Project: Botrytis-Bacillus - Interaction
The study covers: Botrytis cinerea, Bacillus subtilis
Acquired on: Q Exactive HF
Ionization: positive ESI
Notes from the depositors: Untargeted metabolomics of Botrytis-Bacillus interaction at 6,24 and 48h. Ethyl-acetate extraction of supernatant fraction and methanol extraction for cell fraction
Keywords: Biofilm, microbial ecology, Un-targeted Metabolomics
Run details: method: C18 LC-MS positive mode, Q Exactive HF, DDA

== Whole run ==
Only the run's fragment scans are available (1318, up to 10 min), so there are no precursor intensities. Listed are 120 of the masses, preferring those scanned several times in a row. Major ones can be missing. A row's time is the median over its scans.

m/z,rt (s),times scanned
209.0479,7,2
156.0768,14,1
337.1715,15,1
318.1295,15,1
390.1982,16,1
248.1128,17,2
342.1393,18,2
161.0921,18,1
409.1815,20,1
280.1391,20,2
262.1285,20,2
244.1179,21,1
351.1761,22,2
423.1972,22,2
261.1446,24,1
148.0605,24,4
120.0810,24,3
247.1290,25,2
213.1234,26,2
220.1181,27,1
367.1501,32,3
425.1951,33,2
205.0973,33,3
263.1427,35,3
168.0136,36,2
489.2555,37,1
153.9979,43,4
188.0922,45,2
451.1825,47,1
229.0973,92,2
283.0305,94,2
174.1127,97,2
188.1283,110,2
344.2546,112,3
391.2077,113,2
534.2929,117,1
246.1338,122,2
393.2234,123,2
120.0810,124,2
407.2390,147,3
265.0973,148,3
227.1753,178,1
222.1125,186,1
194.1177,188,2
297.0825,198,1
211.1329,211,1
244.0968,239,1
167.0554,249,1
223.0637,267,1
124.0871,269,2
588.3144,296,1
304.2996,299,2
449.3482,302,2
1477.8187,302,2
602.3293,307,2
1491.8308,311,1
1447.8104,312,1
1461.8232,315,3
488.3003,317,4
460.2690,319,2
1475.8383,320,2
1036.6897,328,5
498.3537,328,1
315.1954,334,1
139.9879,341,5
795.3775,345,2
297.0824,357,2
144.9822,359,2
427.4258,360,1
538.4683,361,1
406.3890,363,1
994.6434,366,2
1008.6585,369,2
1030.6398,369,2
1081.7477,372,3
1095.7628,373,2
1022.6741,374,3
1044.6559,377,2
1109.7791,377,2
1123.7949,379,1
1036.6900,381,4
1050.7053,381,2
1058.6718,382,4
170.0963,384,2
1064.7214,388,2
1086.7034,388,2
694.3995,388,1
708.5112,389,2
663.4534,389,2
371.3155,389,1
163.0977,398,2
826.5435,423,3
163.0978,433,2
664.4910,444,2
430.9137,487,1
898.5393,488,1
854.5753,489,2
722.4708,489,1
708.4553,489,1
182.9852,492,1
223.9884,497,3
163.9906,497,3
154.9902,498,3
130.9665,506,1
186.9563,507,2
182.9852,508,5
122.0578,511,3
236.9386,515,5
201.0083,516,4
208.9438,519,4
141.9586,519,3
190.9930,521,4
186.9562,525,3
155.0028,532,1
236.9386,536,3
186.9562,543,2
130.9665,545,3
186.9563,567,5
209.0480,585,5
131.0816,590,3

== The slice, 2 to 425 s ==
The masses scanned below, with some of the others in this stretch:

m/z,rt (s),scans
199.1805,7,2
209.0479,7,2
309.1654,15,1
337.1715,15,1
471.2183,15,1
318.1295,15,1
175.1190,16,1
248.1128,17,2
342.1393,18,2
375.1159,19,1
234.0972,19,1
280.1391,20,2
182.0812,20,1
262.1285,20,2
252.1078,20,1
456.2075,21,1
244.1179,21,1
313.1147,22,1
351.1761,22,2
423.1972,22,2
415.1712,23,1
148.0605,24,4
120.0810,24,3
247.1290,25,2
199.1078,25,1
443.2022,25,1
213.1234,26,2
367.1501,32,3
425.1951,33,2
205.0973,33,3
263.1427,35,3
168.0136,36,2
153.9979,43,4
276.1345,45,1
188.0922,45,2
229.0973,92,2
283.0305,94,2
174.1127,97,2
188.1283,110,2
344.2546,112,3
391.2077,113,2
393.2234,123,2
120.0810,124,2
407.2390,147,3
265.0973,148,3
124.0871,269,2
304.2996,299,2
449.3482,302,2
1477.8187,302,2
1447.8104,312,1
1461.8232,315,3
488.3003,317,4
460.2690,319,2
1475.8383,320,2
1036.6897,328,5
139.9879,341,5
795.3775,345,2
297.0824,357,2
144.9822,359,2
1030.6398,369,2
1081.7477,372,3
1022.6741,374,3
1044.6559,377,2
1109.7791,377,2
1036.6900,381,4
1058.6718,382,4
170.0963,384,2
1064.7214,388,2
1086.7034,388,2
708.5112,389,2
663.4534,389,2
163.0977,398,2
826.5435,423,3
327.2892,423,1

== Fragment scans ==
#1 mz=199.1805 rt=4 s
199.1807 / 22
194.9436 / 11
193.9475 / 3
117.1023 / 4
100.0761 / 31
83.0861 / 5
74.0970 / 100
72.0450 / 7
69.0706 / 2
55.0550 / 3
Likely formula C11H22N2O ([M+H]+, ion C11H23N2O+). (p = 0.96).
Structure candidates for C11H22N2O [M+H]+, most likely first:
3-cyclohexyl-1,1-diethylurea, CCN(CC)C(=O)NC1CCCCC1, p=0.20
something else, p=0.80
Fragment ions:
199.1807 C11H23N2O+ precursor
100.0761 C5H10NO+ loss of C6H13N
83.0861 C6H11+ loss of C5H12N2O
74.0970 C4H12N+ loss of C7H11NO
72.0450 C3H6NO+ loss of C8H17N

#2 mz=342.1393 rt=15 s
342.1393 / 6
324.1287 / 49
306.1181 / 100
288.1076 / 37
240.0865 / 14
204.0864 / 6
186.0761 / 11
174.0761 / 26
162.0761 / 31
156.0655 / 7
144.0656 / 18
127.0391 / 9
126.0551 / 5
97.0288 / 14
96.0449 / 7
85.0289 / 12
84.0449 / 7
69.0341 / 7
Likely formula C12H23NO10 ([M+H]+, ion C12H24NO10+). (p = 0.99).
Fragment ions:
342.1393 C12H24NO10+ precursor
324.1287 C12H22NO9+ loss of H2O
306.1181 C12H20NO8+ loss of 2 H2O
288.1076 C12H18NO7+ loss of 3 H2O
240.0865 C11H14NO5+
204.0864 C8H14NO5+ loss of C4H10O5
186.0761 C8H12NO4+
174.0761 C7H12NO4+ loss of C5H12O6
162.0761 C6H12NO4+ loss of C6H12O6
156.0655 C7H10NO3+
144.0656 C6H10NO3+ loss of C6H14O7
127.0391 C6H7O3+
126.0551 C6H8NO2+
97.0288 C5H5O2+
96.0449 C5H6NO+
85.0289 C4H5O2+
84.0449 C4H6NO+
69.0341 C4H5O+

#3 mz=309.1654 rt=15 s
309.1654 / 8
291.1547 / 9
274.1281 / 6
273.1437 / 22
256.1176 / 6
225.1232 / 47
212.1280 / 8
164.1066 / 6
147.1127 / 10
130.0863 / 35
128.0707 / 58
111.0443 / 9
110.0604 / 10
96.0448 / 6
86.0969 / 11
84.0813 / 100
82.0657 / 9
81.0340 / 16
Tentative: fructosyl-lysine (C12H24N2O7, [M+H]+), NC(CCCCNCC(=O)C(O)C(O)C(O)CO)C(=O)O, or a close isomer.
Fragment ions:
309.1654 C12H25N2O7+ precursor
291.1547 C12H23N2O6+ loss of H2O
225.1232 C11H17N2O3+
212.1280 C11H18NO3+
164.1066 C10H14NO+
147.1127 C6H15N2O2+ loss of C6H10O5
130.0863 C6H12NO2+ loss of C6H13NO5
128.0707 C6H10NO2+ loss of C6H15NO5
111.0443 C6H7O2+
110.0604 C6H8NO+
96.0448 C5H6NO+
86.0969 C5H12N+
84.0813 C5H10N+
82.0657 C5H8N+
81.0340 C5H5O+

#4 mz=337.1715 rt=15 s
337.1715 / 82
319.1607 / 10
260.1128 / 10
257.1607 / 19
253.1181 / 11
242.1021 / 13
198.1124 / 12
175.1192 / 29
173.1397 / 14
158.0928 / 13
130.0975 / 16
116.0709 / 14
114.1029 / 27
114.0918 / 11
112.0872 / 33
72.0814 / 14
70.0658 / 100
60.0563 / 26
Likely formula C12H24N4O7 ([M+H]+, ion C12H25N4O7+). (p = 0.99).
Structure candidates for C12H24N4O7 [M+H]+, most likely first:
N2-Fructopyranosylarginine, N=C(N)NCCCC(NCC1(O)OCC(O)C(O)C1O)C(=O)O, p=0.22
NC(N)=NCCCC(NCC(=O)C(O)C(O)C(O)CO)C(=O)O, p=0.09
NC(N)=NCCCC(NC1C(O)OC(CO)C(O)C1O)C(=O)O, p=0.05
something else, p=0.64
Fragment ions:
337.1715 C12H25N4O7+ precursor
260.1128 C11H18NO6+ loss of CH7N3O
257.1607 C11H21N4O3+ loss of CH4O4
242.1021 C11H16NO5+
198.1124 C10H16NO3+ loss of C2H9N3O4
175.1192 C6H15N4O2+ loss of C6H10O5
173.1397 C7H17N4O+ loss of C5H8O6
158.0928 C6H12N3O2+ loss of C6H13NO5
130.0975 C5H12N3O+
116.0709 C5H10NO2+
114.1029 C5H12N3+
112.0872 C5H10N3+
72.0814 C4H10N+
70.0658 C4H8N+

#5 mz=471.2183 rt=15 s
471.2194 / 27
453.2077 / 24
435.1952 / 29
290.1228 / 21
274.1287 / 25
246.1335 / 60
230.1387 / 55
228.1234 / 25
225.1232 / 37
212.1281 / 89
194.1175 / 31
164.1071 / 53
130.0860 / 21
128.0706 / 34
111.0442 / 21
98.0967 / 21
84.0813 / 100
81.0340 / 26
Likely formula C18H34N2O12 ([M+H]+, ion C18H35N2O12+). (p = 0.94).
Structure candidates for C18H34N2O12 [M+H]+, most likely first:
O=C(O)C(CCCCNCC(=O)C(O)C(O)C(O)CO)NCC(=O)C(O)C(O)C(O)CO, p=0.44
NC(CCCCNCC(=O)C(O)C(OC1OC(CO)C(O)C(O)C1O)C(O)CO)C(=O)O, p=0.11
NC(CCCCNCC1(O)OCC(O)C(OC2OC(CO)C(O)C(O)C2O)C1O)C(=O)O, p=0.07
something else, p=0.38
Fragment ions:
471.2194 C18H35N2O12+ precursor
453.2077 C18H33N2O11+ loss of H2O
274.1287 C12H20NO6+ loss of C6H15NO6
246.1335 C11H20NO5+
230.1387 C11H20NO4+
228.1234 C11H18NO4+
225.1232 C11H17N2O3+
212.1281 C11H18NO3+
194.1175 C11H16NO2+
164.1071 C10H14NO+
130.0860 C6H12NO2+
128.0706 C6H10NO2+
111.0442 C6H7O2+
98.0967 C6H12N+
84.0813 C5H10N+
81.0340 C5H5O+

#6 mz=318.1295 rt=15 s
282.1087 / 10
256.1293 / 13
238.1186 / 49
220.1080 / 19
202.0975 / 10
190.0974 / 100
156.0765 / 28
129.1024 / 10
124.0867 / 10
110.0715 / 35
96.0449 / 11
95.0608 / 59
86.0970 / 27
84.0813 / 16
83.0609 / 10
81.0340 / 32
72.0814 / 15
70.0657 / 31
Likely formula C12H19N3O7 ([M+H]+, ion C12H20N3O7+). (p = 0.96).
Structure candidates for C12H19N3O7 [M+H]+, most likely first:
<small>D</small>-Fructose-<small>L</small>-histidine, O=C(O)C(Cc1cnc[nH]1)NCC(=O)C(O)C(O)C(O)CO, p=0.20
N-(1-Deoxy-1-fructosyl)histidine, O=C(O)C(Cc1c[nH]cn1)NCC1(O)OC(CO)C(O)C1O, p=0.12
O=C(O)C(Cc1cnc[nH]1)NCC1(O)OCC(O)C(O)C1O, p=0.05
something else, p=0.63
Fragment ions:
282.1087 C12H16N3O5+ loss of 2 H2O
256.1293 C11H18N3O4+ loss of CH2O3
238.1186 C11H16N3O3+ loss of CH4O4
220.1080 C11H14N3O2+
202.0975 C11H12N3O+
190.0974 C10H12N3O+
156.0765 C6H10N3O2+ loss of C6H10O5
129.1024 C6H13N2O+ loss of C6H7NO6
124.0867 C6H10N3+ loss of C6H10O7
110.0715 C5H8N3+
96.0449 C5H6NO+
95.0608 C5H7N2+
86.0970 C5H12N+
84.0813 C5H10N+
83.0609 C4H7N2+
81.0340 C5H5O+
72.0814 C4H10N+
70.0657 C4H8N+

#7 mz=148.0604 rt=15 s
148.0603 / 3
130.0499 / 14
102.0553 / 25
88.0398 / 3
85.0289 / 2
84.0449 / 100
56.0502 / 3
Level 2: glutamic acid | C5H9NO4 | [M+H]+ | NC(CCC(=O)O)C(=O)O.
Fragment ions:
148.0603 C5H10NO4+ precursor
130.0499 C5H8NO3+ loss of H2O
102.0553 C4H8NO2+ loss of CH2O2
85.0289 C4H5O2+ loss of CH5NO2
84.0449 C4H6NO+ loss of CH2O2 + H2O
56.0502 C3H6N+ loss of C2H4O4

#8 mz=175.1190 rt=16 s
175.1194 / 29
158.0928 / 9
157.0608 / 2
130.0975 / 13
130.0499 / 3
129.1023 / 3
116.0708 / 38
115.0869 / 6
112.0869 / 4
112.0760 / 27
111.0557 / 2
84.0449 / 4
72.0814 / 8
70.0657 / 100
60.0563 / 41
Arginine, C6H14N4O2, [M+H]+, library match (level 2). SMILES N=C(N)NCCCC(N)C(=O)O.
Fragment ions:
175.1194 C6H15N4O2+ precursor
158.0928 C6H12N3O2+ loss of NH3
130.0975 C5H12N3O+ loss of CH3NO
116.0708 C5H10NO2+ (piece *CCCC(N)C(=O)O)
112.0869 C5H10N3+ loss of CH5NO2
72.0814 C4H10N+ loss of C2H5N3O2
70.0657 C4H8N+ loss of C2H7N3O2

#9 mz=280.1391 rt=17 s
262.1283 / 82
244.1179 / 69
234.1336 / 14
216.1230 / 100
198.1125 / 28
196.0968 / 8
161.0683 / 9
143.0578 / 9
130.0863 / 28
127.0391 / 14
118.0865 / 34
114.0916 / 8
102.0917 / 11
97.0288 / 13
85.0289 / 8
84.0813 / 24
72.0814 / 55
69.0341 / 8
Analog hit: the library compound | CC(C)(C)C(N)C(=O)OCC(=O)C(O)C(O)C(O)CO | [M+H]+ | delta -14.0157 | -CH2. Formula C11H21NO7, [M+H]+. Reads as one CH2 fewer (demethylated form or lower homolog). The formula is firmer than the structure.
Fragment ions:
262.1283 C11H20NO6+ loss of H2O
244.1179 C11H18NO5+ loss of 2 H2O
234.1336 C10H20NO5+ loss of CH2O2
216.1230 C10H18NO4+ loss of CH2O2 + H2O
198.1125 C10H16NO3+
196.0968 C10H14NO3+
130.0863 C6H12NO2+ loss of C5H10O5
118.0865 C5H12NO2+ loss of C6H10O5
114.0916 C6H12NO+ loss of C5H10O6
102.0917 C5H12NO+ loss of C6H10O6
97.0288 C5H5O2+
85.0289 C4H5O2+ loss of C7H17NO5
84.0813 C5H10N+ loss of C6H12O7
72.0814 C4H10N+

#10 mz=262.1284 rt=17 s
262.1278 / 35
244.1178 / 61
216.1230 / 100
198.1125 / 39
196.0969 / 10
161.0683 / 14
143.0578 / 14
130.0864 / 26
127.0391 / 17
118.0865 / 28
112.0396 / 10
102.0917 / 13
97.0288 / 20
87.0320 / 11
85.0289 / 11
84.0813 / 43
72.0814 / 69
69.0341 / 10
Comes out with scan 9, and together they fit one molecule, C11H21NO7, as [M+H]+ there and [M+H-H2O]+ here. The ion is then C11H20NO6+.
Fragment ions:
262.1278 C11H20NO6+ precursor
244.1178 C11H18NO5+ loss of H2O
216.1230 C10H18NO4+ loss of CH2O2
198.1125 C10H16NO3+ loss of CH2O2 + H2O
196.0969 C10H14NO3+
130.0864 C6H12NO2+ loss of C5H8O4
127.0391 C6H7O3+ loss of C5H13NO3
118.0865 C5H12NO2+ loss of C6H8O4
112.0396 C5H6NO2+ loss of C6H14O4
102.0917 C5H12NO+ loss of C6H8O5
97.0288 C5H5O2+ loss of C6H15NO4
85.0289 C4H5O2+ loss of C7H15NO4
84.0813 C5H10N+ loss of C6H10O6
72.0814 C4H10N+ loss of C7H10O6
69.0341 C4H5O+ loss of C7H15NO5

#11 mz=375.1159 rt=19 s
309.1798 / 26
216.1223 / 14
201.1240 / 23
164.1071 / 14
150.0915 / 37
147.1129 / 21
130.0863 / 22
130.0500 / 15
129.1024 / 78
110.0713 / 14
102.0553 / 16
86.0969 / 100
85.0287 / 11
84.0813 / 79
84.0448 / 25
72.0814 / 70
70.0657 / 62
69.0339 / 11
By mass alone: 164.1071 C10H14NO+, 150.0915 C9H12NO+, 147.1129 C6H15N2O2+, 130.0863 C6H12NO2+, 130.0500 C5H8NO3+, 129.1024 C6H13N2O+, 110.0713 C5H8N3+, 102.0553 C4H8NO2+, 86.0969 C5H12N+, 85.0287 C4H5O2+, 84.0813 C5H10N+, 84.0448 C4H6NO+, 72.0814 C4H10N+, 70.0657 C4H8N+, 69.0339 C4H5O+. Commonly read as 86.0969 (leucine or isoleucine immonium), 84.0813 (lysine or pipecolate immonium), 84.0448 (glutamate or glutamine fragment), though other structures fit. Formula candidates: C16H20N2NaO7+, score 0.09.

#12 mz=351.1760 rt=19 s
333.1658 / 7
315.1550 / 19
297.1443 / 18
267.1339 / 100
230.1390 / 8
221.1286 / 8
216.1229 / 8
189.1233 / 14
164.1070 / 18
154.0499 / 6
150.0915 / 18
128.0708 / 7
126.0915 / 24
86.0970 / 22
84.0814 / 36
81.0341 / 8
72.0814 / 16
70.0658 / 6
Likely formula C14H26N2O8 ([M+H]+, ion C14H27N2O8+). (p = 0.96).
Structure candidates for C14H26N2O8 [M+H]+, most likely first:
CC(=O)NC(CCCCNCC(=O)C(O)C(O)C(O)CO)C(=O)O (in silico), p=0.12
CC(=O)NC(CCCCNCC1(O)OCC(O)C(O)C1O)C(=O)O, p=0.05
something else, p=0.83
Fragment ions:
333.1658 C14H25N2O7+ loss of H2O
315.1550 C14H23N2O6+ loss of 2 H2O
297.1443 C14H21N2O5+ loss of 3 H2O
267.1339 C13H19N2O4+
230.1390 C11H20NO4+ loss of C3H7NO4
221.1286 C12H17N2O2+
216.1229 C10H18NO4+ loss of C4H9NO4
189.1233 C8H17N2O3+ loss of C6H10O5
164.1070 C10H14NO+
154.0499 C7H8NO3+
150.0915 C9H12NO+
128.0708 C6H10NO2+
126.0915 C7H12NO+
86.0970 C5H12N+
84.0814 C5H10N+
81.0341 C5H5O+
72.0814 C4H10N+
70.0658 C4H8N+

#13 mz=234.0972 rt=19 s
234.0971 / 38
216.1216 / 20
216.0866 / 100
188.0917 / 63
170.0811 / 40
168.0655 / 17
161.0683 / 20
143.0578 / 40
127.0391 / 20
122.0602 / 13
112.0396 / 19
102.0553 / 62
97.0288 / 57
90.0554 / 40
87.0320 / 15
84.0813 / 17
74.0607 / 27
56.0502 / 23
Ion formula C9H16NO6+; adduct and structure open. (p = 1.00).
Fragment ions:
234.0971 C9H16NO6+ precursor
216.0866 C9H14NO5+ loss of H2O
188.0917 C8H14NO4+ loss of CH2O2
170.0811 C8H12NO3+ loss of CH2O2 + H2O
168.0655 C8H10NO3+
127.0391 C6H7O3+ loss of C3H9NO3
122.0602 C7H8NO+
112.0396 C5H6NO2+ loss of C4H10O4
102.0553 C4H8NO2+ loss of C5H8O4
97.0288 C5H5O2+ loss of C4H11NO4
90.0554 C3H8NO2+ loss of C6H8O4
84.0813 C5H10N+ loss of C4H6O6
74.0607 C3H8NO+ loss of C6H8O5
56.0502 C3H6N+ loss of C6H10O6

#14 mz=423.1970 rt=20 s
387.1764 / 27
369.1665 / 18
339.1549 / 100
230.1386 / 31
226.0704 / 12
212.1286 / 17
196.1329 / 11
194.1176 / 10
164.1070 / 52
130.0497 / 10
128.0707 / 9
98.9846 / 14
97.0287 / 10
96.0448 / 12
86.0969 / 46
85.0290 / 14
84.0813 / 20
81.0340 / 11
Likely formula C17H30N2O10 ([M+H]+, ion C17H31N2O10+). (p = 0.93).
Structure candidates for C17H30N2O10 [M+H]+, most likely first:
N-Fructosyl isoleucylglutamate, CCC(C)C(NCC1(O)OCC(O)C(O)C1O)C(=O)NC(CCC(=O)O)C(=O)O, p=0.14
CC(C)CC(NCC(=O)C(O)C(O)C(O)CO)C(=O)NC(CCC(=O)O)C(=O)O (in silico), p=0.10
something else, p=0.76
Fragment ions:
387.1764 C17H27N2O8+ loss of 2 H2O
369.1665 C17H25N2O7+ loss of 3 H2O
339.1549 C16H23N2O6+
230.1386 C11H20NO4+ loss of C6H11NO6
212.1286 C11H18NO3+
196.1329 C11H18NO2+
194.1176 C11H16NO2+
164.1070 C10H14NO+
130.0497 C5H8NO3+
128.0707 C6H10NO2+
97.0287 C5H5O2+
96.0448 C5H6NO+
86.0969 C5H12N+
85.0290 C4H5O2+
84.0813 C5H10N+
81.0340 C5H5O+

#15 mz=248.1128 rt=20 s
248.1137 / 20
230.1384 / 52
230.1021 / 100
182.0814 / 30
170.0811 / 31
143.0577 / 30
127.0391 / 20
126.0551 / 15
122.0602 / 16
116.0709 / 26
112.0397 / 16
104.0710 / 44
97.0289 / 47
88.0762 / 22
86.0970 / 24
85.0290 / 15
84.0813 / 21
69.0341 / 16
Ion formula C10H18NO6+; adduct and structure open. (p = 1.00).
Fragment ions:
248.1137 C10H18NO6+ precursor
230.1021 C10H16NO5+ loss of H2O
182.0814 C9H12NO3+
170.0811 C8H12NO3+ loss of C2H6O3
127.0391 C6H7O3+ loss of C4H11NO3
126.0551 C6H8NO2+ loss of C4H10O4
122.0602 C7H8NO+
116.0709 C5H10NO2+ loss of C5H8O4
112.0397 C5H6NO2+ loss of C5H12O4
104.0710 C4H10NO2+ loss of C6H8O4
97.0289 C5H5O2+ loss of C5H13NO4
88.0762 C4H10NO+ loss of C6H8O5
86.0970 C5H12N+ loss of C5H6O6
85.0290 C4H5O2+ loss of C6H13NO4
84.0813 C5H10N+ loss of C5H8O6
69.0341 C4H5O+ loss of C6H13NO5

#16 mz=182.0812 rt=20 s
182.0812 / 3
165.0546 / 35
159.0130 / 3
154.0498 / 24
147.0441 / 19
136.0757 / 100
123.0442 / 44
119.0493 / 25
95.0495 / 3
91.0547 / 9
Level 2: Tyrosine | C9H11NO3 | [M+H]+ | NC(Cc1ccc(O)cc1)C(=O)O.
Fragment ions:
182.0812 C9H12NO3+ precursor
165.0546 C9H9O3+ loss of NH3
147.0441 C9H7O2+ loss of H2O + NH3
136.0757 C8H10NO+ loss of CH2O2
123.0442 C7H7O2+ loss of C2H5NO
119.0493 C8H7O+ loss of CH5NO2
95.0495 C6H7O+ loss of C3H5NO2
91.0547 C7H7+ loss of C2H5NO3

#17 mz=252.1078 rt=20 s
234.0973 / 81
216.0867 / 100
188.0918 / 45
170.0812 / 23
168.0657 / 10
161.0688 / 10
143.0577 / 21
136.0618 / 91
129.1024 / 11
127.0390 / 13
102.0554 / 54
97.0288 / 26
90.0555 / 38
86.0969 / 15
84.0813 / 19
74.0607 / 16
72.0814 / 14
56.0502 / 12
Ion formula C9H18NO7+; adduct and structure open. This ion alone may not settle the call. (p = 0.98).
Fragment ions:
234.0973 C9H16NO6+ loss of H2O
216.0867 C9H14NO5+ loss of 2 H2O
188.0918 C8H14NO4+ loss of CH2O2 + H2O
170.0812 C8H12NO3+
168.0657 C8H10NO3+
127.0390 C6H7O3+
102.0554 C4H8NO2+ loss of C5H10O5
97.0288 C5H5O2+
90.0555 C3H8NO2+ loss of C6H10O5
86.0969 C5H12N+ loss of C4H6O7
84.0813 C5H10N+ loss of C4H8O7
74.0607 C3H8NO+ loss of C6H10O6
72.0814 C4H10N+ loss of C5H8O7
56.0502 C3H6N+ loss of C6H12O7

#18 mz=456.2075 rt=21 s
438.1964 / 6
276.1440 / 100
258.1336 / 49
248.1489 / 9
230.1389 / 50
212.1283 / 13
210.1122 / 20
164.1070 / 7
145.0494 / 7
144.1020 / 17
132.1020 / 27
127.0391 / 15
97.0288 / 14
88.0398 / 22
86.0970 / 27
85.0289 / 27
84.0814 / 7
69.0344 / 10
Ion formula C18H34NO12+; adduct and structure open. (p = 1.00).
Fragment ions:
438.1964 C18H32NO11+ loss of H2O
276.1440 C12H22NO6+ loss of C6H12O6
258.1336 C12H20NO5+ loss of C6H14O7
248.1489 C11H22NO5+
230.1389 C11H20NO4+
212.1283 C11H18NO3+
210.1122 C11H16NO3+
164.1070 C10H14NO+
145.0494 C6H9O4+
144.1020 C7H14NO2+
132.1020 C6H14NO2+
127.0391 C6H7O3+
97.0288 C5H5O2+
88.0398 C3H6NO2+
86.0970 C5H12N+
85.0289 C4H5O2+
84.0814 C5H10N+
69.0344 C4H5O+

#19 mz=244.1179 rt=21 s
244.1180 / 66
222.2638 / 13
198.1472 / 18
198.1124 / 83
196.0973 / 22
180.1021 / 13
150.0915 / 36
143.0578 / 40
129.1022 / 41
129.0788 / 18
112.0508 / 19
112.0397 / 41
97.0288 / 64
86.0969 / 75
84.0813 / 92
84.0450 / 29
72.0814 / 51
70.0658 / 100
Comes out with scan 9, and together they fit one molecule, C11H21NO7, as [M+H]+ there and [M+H-2H2O]+ here. The ion is then C11H18NO5+.
Fragment ions:
244.1180 C11H18NO5+ precursor
198.1124 C10H16NO3+ loss of CH2O2
196.0973 C10H14NO3+ loss of CH4O2
180.1021 C10H14NO2+ loss of CH2O2 + H2O
150.0915 C9H12NO+ loss of C2H6O4
112.0397 C5H6NO2+ loss of C6H12O3
97.0288 C5H5O2+ loss of C6H13NO3
86.0969 C5H12N+ loss of C6H6O5
84.0813 C5H10N+ loss of C6H8O5
84.0450 C4H6NO+ loss of C7H12O4
72.0814 C4H10N+ loss of C7H8O5
70.0658 C4H8N+ loss of C7H10O5

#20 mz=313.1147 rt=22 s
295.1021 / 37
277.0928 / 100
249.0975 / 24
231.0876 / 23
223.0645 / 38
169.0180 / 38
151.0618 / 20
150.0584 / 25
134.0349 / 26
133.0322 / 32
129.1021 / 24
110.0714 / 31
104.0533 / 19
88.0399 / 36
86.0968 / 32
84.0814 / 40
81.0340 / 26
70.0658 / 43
Losses from the precursor: C6H10O5 to 151.0618. By mass alone: 151.0618 C6H7N4O+, 129.1021 C6H13N2O+, 110.0714 C5H8N3+, 88.0399 C3H6NO2+, 86.0968 C5H12N+, 84.0814 C5H10N+, 81.0340 C5H5O+, 70.0658 C4H8N+. Commonly read as 110.0714 (histidine immonium), 86.0968 (leucine or isoleucine immonium), 84.0814 (lysine or pipecolate immonium), though other structures fit. Formula candidates: C12H17N4O6+, score 0.32.

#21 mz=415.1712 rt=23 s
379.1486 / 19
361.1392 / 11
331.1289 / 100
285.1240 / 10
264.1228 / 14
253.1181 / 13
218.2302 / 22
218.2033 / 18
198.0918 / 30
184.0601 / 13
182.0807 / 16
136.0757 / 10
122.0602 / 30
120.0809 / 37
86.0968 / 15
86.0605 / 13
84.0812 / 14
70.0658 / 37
Losses from the precursor: 3 H2O to 361.1392, C6H10O5 to 253.1181. By mass alone: 136.0757 C8H10NO+, 122.0602 C7H8NO+, 120.0809 C8H10N+, 86.0968 C5H12N+, 86.0605 C4H8NO+, 84.0812 C5H10N+, 70.0658 C4H8N+. Commonly read as 120.0809 (phenylalanine immonium), 70.0658 (proline immonium), though other structures fit. Formula candidates: C18H27N2O9+, score 0.42.

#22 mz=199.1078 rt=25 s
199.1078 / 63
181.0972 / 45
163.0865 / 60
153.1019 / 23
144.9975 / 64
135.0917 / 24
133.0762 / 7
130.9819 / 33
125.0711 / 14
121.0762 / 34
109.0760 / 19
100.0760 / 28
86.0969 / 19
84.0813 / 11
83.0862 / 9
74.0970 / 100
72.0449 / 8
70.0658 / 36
Likely formula C9H14N2O3 ([M+H]+, ion C9H15N2O3+). (p = 0.87).
Structure candidates for C9H14N2O3 [M+H]+, most likely first:
2-Methyl-3-(2',3',4'-trihydroxybutyl)pyrazine, Cc1nccnc1CC(O)C(O)CO, p=0.28
OCCc1cnc(CCO)c(CO)n1 (in silico), p=0.05
something else, p=0.67
Fragment ions:
199.1078 C9H15N2O3+ precursor
181.0972 C9H13N2O2+ loss of H2O
163.0865 C9H11N2O+ loss of 2 H2O
153.1019 C8H13N2O+ loss of CH2O2
135.0917 C8H11N2+ loss of CH2O2 + H2O
133.0762 C8H9N2+
125.0711 C6H9N2O+ loss of C3H6O2
121.0762 C7H9N2+ loss of C2H6O3
109.0760 C6H9N2+ loss of C3H6O3
100.0760 C5H10NO+ loss of C4H5NO2
86.0969 C5H12N+ loss of C4H3NO3
84.0813 C5H10N+ loss of C4H5NO3
83.0862 C6H11+ loss of C3H4N2O3
74.0970 C4H12N+ loss of C5H3NO3
72.0449 C3H6NO+ loss of C6H9NO2
70.0658 C4H8N+ loss of C5H7NO3

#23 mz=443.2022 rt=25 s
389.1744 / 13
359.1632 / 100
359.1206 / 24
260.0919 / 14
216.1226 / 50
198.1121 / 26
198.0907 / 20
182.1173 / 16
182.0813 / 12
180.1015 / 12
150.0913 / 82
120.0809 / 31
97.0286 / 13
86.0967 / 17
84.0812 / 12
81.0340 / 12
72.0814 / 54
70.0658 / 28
Likely formula C20H30N2O9 ([M+H]+, ion C20H31N2O9+). (p = 0.77).
Structure candidates for C20H30N2O9 [M+H]+, most likely first:
CC(C)C(NCC1(O)OCC(O)C(O)C1O)C(=O)NC(Cc1ccc(O)cc1)C(=O)O, p=0.10
CC(C)C(NCC(=O)C(O)C(O)C(O)CO)C(=O)NC(Cc1ccc(O)cc1)C(=O)O (in silico), p=0.06
something else, p=0.84
Fragment ions:
359.1206 C15H21NO9+•
216.1226 C10H18NO4+
198.1121 C10H16NO3+
182.1173 C10H16NO2+
182.0813 C9H12NO3+
180.1015 C10H14NO2+
150.0913 C9H12NO+
120.0809 C8H10N+
97.0286 C5H5O2+
86.0967 C5H12N+
84.0812 C5H10N+
81.0340 C5H5O+
72.0814 C4H10N+
70.0658 C4H8N+

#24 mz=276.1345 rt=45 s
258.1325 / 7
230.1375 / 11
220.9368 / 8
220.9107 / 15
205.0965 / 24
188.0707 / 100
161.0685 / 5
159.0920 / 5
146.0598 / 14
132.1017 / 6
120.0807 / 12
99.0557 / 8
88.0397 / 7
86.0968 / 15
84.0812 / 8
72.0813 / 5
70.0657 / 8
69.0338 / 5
Tentatively Alanyl-tryptophan, CC(N)C(=O)NC(Cc1c[nH]c2ccccc12)C(=O)O or a related isomer (C14H17N3O3, [M+H]+). (p = 0.69).
Fragment ions:
188.0707 C11H10NO2+ loss of C3H8N2O
159.0920 C10H11N2+ loss of C4H7NO3
146.0598 C9H8NO+ loss of C5H10N2O2
132.1017 C6H14NO2+ loss of C8H4N2O
120.0807 C8H10N+ loss of C6H8N2O3
99.0557 C4H7N2O+ loss of C10H11NO2
88.0397 C3H6NO2+ loss of C11H12N2O
86.0968 C5H12N+ loss of C9H6N2O3
84.0812 C5H10N+ loss of C9H8N2O3
72.0813 C4H10N+
70.0657 C4H8N+
69.0338 C4H5O+

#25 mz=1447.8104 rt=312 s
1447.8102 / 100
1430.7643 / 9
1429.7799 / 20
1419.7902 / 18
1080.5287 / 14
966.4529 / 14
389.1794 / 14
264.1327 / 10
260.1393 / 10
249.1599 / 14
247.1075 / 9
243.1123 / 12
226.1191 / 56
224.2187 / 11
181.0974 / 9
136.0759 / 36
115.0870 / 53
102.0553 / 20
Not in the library, but it fragments like Plipistatin (CCCCCCCCCCCCCC(O)CC(=O)NC(CCC(=O)O)C(=O)NC(CCCN)C(=O)NC1Cc2ccc(cc2)OC(=O)C(C(C)CC)NC(=O)C(Cc2ccc(O)cc2)NC(=O)C(CCC(N)=O)NC(=O)C2CCCN2C(=O)C(C)NC(=O)C(CCC(=O)O)NC(=O)C(C(C)O)NC1=O) offset by -15.9949 = -O. That gives C72H110N12O19 ([M+H]+). Probably one oxygen fewer (a deoxy form); the site is not known. The link is tentative.
Fragment ions:
1447.8102 C72H111N12O19+ precursor
1429.7799 C72H107N11O19+•
260.1393 C14H18N3O2+
249.1599 C14H21N2O2+
247.1075 C13H15N2O3+
226.1191 C10H16N3O3+
136.0759 C8H10NO+
115.0870 C5H11N2O+
102.0553 C4H8NO2+

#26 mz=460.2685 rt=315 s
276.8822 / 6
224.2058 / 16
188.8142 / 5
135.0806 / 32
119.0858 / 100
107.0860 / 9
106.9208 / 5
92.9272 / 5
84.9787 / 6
Ion formula C26H38NO6+; adduct and structure open. This scan alone may not settle the call. (p = 0.96).
Fragment ions:
135.0806 C9H11O+
119.0858 C9H11+
107.0860 C8H11+

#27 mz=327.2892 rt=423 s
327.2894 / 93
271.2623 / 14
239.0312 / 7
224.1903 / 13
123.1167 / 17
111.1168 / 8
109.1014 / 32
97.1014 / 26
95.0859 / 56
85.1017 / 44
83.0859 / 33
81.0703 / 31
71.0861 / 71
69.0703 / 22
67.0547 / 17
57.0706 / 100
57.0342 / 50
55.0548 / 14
A weak lead: MG 17:0, C20H40O4, [M+H-H2O]+. (p = 0.59).
Fragment ions:
327.2894 C20H39O3+ precursor
123.1167 C9H15+
111.1168 C8H15+
109.1014 C8H13+
97.1014 C7H13+
95.0859 C7H11+
85.1017 C6H13+
83.0859 C6H11+
81.0703 C6H9+
71.0861 C5H11+
69.0703 C5H9+
67.0547 C5H7+
57.0706 C4H9+
57.0342 C3H5O+
55.0548 C4H7+

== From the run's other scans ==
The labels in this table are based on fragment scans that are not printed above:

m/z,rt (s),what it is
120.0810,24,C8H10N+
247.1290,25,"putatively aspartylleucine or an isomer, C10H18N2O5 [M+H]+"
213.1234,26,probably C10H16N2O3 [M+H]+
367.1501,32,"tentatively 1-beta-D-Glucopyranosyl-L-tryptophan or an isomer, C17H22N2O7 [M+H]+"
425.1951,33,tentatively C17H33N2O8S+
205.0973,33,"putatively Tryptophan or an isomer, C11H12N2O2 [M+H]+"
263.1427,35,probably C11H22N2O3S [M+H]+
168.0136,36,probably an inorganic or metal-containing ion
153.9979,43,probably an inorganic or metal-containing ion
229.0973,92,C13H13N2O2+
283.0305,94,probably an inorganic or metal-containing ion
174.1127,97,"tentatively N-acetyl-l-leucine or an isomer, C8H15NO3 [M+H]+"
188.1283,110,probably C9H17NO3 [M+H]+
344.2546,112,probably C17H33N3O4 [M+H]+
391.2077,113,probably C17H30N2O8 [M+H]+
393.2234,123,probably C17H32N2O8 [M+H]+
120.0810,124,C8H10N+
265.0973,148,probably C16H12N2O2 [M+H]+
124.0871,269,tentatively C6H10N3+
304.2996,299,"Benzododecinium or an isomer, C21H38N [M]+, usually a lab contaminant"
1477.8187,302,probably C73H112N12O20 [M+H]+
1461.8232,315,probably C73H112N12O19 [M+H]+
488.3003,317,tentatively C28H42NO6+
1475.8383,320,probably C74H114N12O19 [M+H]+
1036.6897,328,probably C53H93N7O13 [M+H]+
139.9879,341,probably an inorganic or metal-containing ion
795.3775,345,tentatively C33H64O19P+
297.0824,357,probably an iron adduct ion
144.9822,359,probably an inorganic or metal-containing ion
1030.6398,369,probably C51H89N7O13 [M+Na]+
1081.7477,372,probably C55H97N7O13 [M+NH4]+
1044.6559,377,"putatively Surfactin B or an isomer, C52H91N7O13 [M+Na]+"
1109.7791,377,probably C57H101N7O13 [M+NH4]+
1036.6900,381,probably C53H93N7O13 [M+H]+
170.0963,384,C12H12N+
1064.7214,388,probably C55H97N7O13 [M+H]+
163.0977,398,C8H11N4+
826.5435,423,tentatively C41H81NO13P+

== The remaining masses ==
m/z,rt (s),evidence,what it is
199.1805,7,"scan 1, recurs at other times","probably C11H22N2O [M+H]+ (perhaps background, or a peak's tail)"
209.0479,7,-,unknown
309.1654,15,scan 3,"tentatively fructosyl-lysine or an isomer, C12H24N2O7 [M+H]+"
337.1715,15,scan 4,probably C12H24N4O7 [M+H]+
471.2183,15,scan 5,probably C18H34N2O12 [M+H]+
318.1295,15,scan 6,probably C12H19N3O7 [M+H]+
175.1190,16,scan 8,"putatively Arginine, C6H14N4O2 [M+H]+"
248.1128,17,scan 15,C10H18NO6+
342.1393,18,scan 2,probably C12H23NO10 [M+H]+
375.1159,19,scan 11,unknown
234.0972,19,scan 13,C9H16NO6+
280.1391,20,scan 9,probably C11H21NO7 [M+H]+
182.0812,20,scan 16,"putatively Tyrosine, C9H11NO3 [M+H]+"
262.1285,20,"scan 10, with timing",probably [M+H-H2O]+ of the molecule that gives 280.1391 (C11H21NO7)
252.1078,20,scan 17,probably C9H18NO7+
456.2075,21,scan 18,C18H34NO12+
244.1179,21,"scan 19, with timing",probably [M+H-2H2O]+ of the molecule that gives 280.1391 (C11H21NO7)
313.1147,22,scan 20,unknown
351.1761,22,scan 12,probably C14H26N2O8 [M+H]+
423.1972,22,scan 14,probably C17H30N2O10 [M+H]+
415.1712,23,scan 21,unknown
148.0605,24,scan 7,"putatively glutamic acid, C5H9NO4 [M+H]+"
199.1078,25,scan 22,probably C9H14N2O3 [M+H]+
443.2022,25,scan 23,probably C20H30N2O9 [M+H]+
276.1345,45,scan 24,"tentatively Alanyl-tryptophan or an isomer, C14H17N3O3 [M+H]+"
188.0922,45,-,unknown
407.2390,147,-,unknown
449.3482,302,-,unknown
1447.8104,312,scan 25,probably C72H110N12O19 [M+H]+
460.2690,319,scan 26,probably C26H38NO6+
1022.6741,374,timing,probably [M+H]+ of the molecule that gives 1044.6559 (putatively Surfactin B or an isomer)
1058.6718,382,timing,probably [M+Na]+ of the molecule that gives 1036.6900 (C53H93N7O13)
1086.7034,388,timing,probably [M+Na]+ of the molecule that gives 1064.7214 (C55H97N7O13)
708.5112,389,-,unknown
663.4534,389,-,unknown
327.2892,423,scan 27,"tentatively MG 17:0, C20H40O4 [M+H-H2O]+"

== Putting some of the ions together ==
- At 20 s, 3 masses probably come from one molecule, C11H21NO7: 280.1391 [M+H]+, 262.1285 [M+H-H2O]+ and 244.1179 [M+H-2H2O]+.
- At 377 s, 2 masses probably come from one molecule, putatively Surfactin B or an isomer (C52H91N7O13): 1044.6559 [M+Na]+ and 1022.6741 [M+H]+.
- At 381 s, 2 masses probably come from one molecule, C53H93N7O13: 1036.6900 [M+H]+ and 1058.6718 [M+Na]+.
- At 388 s, 2 masses probably come from one molecule, C55H97N7O13: 1064.7214 [M+H]+ and 1086.7034 [M+Na]+.